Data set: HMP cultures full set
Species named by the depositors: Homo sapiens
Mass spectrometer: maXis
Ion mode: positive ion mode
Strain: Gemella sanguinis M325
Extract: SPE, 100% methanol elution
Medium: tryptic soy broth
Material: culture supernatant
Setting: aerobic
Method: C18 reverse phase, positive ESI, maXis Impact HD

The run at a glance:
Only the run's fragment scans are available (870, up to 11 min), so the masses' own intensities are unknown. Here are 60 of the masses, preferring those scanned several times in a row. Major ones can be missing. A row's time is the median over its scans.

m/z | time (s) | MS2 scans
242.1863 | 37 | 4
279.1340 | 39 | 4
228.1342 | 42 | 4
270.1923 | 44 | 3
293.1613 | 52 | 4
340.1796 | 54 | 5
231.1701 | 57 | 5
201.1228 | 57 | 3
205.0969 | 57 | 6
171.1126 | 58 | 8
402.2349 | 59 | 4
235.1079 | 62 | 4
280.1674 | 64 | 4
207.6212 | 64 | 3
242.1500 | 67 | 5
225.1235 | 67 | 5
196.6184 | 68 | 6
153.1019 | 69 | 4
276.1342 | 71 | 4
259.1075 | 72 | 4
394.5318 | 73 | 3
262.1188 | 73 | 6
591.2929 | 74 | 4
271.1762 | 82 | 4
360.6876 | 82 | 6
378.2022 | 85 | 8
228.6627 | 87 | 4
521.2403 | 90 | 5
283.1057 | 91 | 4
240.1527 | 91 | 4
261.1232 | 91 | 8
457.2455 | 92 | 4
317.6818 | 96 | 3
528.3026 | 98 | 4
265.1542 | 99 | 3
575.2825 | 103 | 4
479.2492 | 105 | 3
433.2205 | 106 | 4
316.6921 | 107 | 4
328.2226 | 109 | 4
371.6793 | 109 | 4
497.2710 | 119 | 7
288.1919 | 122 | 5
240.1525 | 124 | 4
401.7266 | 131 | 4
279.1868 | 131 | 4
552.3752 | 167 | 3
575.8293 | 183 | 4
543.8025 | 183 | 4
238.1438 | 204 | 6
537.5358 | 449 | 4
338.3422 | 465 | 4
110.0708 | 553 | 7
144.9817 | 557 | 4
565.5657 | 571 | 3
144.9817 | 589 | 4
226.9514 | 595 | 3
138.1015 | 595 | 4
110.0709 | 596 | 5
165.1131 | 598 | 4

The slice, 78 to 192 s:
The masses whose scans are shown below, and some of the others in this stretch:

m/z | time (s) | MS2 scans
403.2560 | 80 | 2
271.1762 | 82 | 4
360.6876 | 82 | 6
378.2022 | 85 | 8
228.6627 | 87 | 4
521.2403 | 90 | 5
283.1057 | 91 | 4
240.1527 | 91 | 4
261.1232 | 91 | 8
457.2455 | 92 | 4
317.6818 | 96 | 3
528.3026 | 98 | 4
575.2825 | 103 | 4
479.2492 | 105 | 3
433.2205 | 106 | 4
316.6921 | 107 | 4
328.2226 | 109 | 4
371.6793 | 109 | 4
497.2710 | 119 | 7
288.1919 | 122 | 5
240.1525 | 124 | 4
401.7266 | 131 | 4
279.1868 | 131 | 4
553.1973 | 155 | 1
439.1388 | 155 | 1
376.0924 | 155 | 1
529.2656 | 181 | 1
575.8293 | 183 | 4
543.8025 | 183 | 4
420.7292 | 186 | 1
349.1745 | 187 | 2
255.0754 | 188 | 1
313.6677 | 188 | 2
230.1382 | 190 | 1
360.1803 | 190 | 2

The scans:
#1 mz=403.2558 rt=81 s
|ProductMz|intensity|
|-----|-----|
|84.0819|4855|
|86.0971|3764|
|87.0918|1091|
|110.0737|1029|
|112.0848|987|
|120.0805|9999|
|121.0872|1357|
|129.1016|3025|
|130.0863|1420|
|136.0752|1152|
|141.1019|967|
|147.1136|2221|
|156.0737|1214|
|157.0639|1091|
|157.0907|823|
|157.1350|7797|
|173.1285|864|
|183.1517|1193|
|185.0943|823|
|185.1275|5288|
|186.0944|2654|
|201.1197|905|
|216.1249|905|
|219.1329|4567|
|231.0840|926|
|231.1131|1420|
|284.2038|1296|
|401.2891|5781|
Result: Ion C18H35N4O6+, likely [M+H]+ of C18H34N4O6; structure open. Estimated probability 0.87. Class: Polypeptides.
Peak formulas, by exact mass: 86.0971 C5H12N+ | 87.0918 C4H11N2+ | 121.0872 C8H11N+• | 129.1016 C6H13N2O+ | 130.0863 C6H12NO2+ | 136.0752 C8H10NO+ | 141.1019 C7H13N2O+ | 157.0639 C11H9O+ | 173.1285 C8H17N2O2+ | 185.1275 C9H17N2O2+ | 219.1329 C9H19N2O4+

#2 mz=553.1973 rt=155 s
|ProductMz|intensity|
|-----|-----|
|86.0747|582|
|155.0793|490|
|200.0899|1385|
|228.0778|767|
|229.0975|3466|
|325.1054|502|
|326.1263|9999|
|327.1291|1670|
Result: Tentative formulas, best first: C27H34N2NaO7S+, score 0.09.

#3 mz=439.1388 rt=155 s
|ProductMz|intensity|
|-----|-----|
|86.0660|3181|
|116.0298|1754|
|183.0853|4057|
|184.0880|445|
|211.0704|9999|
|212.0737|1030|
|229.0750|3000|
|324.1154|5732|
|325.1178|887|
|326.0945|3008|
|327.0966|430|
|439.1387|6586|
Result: Tentative formulas, best first: C16H27N2O10S+, score 0.11.

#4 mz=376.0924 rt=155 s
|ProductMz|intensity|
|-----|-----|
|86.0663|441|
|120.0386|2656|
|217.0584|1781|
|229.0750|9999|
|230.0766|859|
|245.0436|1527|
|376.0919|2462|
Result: Tentative formulas, best first: C18H16F2N3O2S+, score 0.09.

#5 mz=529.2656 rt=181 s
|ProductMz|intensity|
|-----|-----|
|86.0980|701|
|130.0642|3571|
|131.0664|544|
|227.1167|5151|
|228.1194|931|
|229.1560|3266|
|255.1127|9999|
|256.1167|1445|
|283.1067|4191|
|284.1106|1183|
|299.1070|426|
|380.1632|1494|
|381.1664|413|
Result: Tentative composition C27H37N4O7+. This ion alone may not settle the call. Estimated probability 0.89.
Peak formulas, by exact mass: 130.0642 C9H8N+ | 227.1167 C14H15N2O+ | 229.1560 C14H19N3+• | 255.1127 C15H15N2O2+ | 283.1067 C16H15N2O3+ | 380.1632 C26H22NO2+

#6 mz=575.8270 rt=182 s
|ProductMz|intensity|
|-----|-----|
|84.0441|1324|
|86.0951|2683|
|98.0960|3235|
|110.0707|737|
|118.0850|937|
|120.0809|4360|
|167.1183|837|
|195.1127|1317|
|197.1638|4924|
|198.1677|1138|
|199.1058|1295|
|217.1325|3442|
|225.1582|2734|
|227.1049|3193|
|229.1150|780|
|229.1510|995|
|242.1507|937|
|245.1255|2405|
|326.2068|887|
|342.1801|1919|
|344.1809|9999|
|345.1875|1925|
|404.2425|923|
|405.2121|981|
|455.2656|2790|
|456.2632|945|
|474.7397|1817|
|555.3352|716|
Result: Small ions: 167.1183 C9H15N2O+, 118.0850 C5H12NO2+, 98.0960 C6H12N+, 86.0951 C5H12N+, 84.0441 C4H6NO+. Possible markers: 86.0951 (leucine or isoleucine immonium).

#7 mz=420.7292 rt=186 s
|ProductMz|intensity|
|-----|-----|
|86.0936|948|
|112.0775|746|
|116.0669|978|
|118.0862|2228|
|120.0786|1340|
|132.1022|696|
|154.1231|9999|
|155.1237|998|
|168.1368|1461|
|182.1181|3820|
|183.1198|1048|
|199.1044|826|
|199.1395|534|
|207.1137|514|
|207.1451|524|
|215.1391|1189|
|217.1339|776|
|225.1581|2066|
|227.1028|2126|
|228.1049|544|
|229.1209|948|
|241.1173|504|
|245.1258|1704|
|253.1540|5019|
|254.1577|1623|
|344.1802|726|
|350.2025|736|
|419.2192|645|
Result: Small ions: 154.1231 C9H16NO+, 132.1022 C6H14NO2+, 118.0862 C5H12NO2+.

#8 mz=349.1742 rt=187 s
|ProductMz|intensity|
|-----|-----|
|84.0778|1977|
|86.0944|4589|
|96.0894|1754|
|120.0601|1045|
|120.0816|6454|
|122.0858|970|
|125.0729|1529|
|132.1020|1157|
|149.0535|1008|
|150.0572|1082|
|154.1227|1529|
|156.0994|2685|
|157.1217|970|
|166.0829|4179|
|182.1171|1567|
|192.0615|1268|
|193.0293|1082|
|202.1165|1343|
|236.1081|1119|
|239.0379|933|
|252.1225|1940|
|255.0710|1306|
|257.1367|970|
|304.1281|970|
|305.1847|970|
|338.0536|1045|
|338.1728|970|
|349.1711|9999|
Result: Losses from the precursor: CO2 to 305.1847.

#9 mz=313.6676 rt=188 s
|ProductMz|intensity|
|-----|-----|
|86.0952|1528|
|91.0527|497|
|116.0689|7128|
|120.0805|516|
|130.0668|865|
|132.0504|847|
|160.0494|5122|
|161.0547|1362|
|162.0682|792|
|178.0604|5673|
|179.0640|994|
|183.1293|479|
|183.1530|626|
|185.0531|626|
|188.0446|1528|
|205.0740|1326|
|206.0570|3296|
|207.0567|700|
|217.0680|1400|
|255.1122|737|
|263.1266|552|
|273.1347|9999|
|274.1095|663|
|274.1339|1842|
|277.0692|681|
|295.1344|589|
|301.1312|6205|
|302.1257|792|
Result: Small ions: 86.0952 C5H12N+. Possible markers: 86.0952 (leucine or isoleucine immonium).

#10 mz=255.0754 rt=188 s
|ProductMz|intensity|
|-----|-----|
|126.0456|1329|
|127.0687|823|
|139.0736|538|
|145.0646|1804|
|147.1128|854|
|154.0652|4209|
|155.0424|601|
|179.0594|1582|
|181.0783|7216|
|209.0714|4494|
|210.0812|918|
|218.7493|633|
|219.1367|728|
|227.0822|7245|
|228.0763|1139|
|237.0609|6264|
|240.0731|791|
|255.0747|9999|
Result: Ion C14H11N2O3+, likely [M+H]+ of C14H10N2O3; structure open. This scan alone may not settle the call. Estimated probability 0.80.
Peak formulas, by exact mass: 126.0456 C10H6+• | 145.0646 C10H9O+ | 154.0652 C11H8N+ | 179.0594 C12H7N2+ loss of C2H4O3 | 209.0714 C13H9N2O+ loss of CH2O2 | 227.0822 C13H11N2O2+ loss of CO | 255.0747 C14H11N2O3+ precursor

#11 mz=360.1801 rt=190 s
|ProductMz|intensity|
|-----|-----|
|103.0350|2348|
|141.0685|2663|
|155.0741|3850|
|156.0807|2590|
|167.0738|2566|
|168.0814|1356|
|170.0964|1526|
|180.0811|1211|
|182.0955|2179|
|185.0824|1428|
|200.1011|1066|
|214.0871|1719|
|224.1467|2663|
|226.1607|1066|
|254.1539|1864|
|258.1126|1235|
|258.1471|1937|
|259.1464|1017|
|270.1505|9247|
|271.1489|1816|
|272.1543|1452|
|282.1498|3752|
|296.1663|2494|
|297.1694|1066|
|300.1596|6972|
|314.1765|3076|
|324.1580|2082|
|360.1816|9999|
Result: Ion C20H26NO5+, likely [M+H]+ of C20H25NO5; structure open. Estimated probability 0.94.
Peak formulas, by exact mass: 141.0685 C11H9+ | 156.0807 C11H10N+ | 168.0814 C12H10N+ | 170.0964 C12H12N+ | 180.0811 C13H10N+ | 182.0955 C13H12N+ | 185.0824 C12H11NO+• | 214.0871 C13H12NO2+ | 254.1539 C17H20NO+ | 258.1126 C15H16NO3+ | 258.1471 C16H20NO2+ | 282.1498 C18H20NO2+ loss of C2H6O3 | 300.1596 C18H22NO3+ loss of C2H4O2 | 314.1765 C19H24NO3+ loss of CH2O2 | 324.1580 C20H22NO3+ loss of 2 H2O | 360.1816 C20H26NO5+ precursor

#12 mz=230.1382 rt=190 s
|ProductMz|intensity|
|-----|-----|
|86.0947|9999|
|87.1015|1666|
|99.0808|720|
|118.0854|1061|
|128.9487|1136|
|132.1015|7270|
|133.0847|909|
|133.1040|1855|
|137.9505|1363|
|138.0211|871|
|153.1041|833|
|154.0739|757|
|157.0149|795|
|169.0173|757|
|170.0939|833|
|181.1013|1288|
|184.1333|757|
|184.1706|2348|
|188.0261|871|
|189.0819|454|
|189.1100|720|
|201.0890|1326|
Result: Ion C11H20NO4+, likely [M+H]+ of C11H19NO4; structure open. Some main peaks are unassigned, so the spectrum may be mixed.

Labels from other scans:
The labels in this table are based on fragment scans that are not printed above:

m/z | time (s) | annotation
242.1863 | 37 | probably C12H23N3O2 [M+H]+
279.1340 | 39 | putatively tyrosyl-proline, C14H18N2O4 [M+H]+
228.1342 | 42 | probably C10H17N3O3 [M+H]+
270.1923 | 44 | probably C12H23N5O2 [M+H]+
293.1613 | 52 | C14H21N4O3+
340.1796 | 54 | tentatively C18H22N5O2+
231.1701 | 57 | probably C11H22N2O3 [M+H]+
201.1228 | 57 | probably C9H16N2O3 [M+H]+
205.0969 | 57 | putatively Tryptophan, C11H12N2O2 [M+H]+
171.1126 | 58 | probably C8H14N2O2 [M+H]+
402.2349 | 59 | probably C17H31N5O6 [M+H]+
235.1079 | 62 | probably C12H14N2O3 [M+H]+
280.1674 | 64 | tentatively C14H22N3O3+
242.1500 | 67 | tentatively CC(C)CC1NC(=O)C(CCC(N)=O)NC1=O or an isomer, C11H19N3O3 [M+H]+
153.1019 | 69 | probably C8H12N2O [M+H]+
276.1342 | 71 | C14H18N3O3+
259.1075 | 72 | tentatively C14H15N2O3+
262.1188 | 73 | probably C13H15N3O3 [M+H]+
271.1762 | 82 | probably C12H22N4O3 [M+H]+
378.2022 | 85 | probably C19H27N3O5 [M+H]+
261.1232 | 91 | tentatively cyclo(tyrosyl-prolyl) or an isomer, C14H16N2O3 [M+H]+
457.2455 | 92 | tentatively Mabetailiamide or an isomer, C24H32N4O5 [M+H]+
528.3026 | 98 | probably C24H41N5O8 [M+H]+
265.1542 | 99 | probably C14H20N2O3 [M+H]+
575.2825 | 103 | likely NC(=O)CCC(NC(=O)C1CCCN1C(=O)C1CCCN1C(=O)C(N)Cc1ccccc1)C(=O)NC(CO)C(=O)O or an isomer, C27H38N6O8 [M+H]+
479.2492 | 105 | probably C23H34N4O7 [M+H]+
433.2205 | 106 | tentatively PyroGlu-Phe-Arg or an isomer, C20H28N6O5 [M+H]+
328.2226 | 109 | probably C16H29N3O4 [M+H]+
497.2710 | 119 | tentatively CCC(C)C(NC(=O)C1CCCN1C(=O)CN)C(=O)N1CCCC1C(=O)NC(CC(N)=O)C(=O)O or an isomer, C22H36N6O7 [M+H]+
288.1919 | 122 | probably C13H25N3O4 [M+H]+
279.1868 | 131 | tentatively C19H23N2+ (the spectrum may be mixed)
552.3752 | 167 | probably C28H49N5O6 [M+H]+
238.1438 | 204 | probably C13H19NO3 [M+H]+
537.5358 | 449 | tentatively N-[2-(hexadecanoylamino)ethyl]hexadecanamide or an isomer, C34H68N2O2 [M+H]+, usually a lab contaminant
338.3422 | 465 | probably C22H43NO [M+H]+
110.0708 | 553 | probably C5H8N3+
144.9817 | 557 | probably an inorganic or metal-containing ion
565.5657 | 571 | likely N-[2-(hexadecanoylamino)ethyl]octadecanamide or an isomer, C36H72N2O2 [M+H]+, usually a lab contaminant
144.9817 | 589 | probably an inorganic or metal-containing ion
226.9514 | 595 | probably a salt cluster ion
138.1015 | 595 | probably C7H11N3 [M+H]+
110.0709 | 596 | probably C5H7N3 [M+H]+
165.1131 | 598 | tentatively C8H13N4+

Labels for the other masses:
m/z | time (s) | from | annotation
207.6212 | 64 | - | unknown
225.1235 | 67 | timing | probably [M+H-NH3]+ of the molecule that gives 242.1500 (tentatively CC(C)CC1NC(=O)C(CCC(N)=O)NC1=O or an isomer)
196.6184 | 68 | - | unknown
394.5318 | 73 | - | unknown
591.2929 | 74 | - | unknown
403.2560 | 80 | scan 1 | probably C18H34N4O6 [M+H]+
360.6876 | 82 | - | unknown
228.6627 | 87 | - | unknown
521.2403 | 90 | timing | probably [2M+H]+ of the molecule that gives 261.1232 (tentatively cyclo(tyrosyl-prolyl) or an isomer)
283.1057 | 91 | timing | probably [M+Na]+ of the molecule that gives 261.1232 (tentatively cyclo(tyrosyl-prolyl) or an isomer)
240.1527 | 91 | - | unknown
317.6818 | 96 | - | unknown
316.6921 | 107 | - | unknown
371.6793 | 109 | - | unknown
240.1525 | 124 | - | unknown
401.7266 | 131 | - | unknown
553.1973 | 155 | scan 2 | unknown
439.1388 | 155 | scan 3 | unknown
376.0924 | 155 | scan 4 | unknown
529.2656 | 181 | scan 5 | tentatively C27H37N4O7+
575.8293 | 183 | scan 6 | unknown
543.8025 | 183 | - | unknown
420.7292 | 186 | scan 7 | unknown
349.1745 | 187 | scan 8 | unknown
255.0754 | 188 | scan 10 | probably C14H10N2O3 [M+H]+
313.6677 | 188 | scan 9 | unknown
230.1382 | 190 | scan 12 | probably C11H19NO4 [M+H]+ (the spectrum may be mixed)
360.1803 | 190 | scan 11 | probably C20H25NO5 [M+H]+

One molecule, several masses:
- At 67 s, 2 masses probably come from one molecule, tentatively CC(C)CC1NC(=O)C(CCC(N)=O)NC1=O or an isomer (C11H19N3O3): 242.1500 [M+H]+ and 225.1235 [M+H-NH3]+.
- At 91 s, 3 masses probably come from one molecule, tentatively cyclo(tyrosyl-prolyl) or an isomer (C14H16N2O3): 261.1232 [M+H]+, 283.1057 [M+Na]+ and 521.2403 [2M+H]+.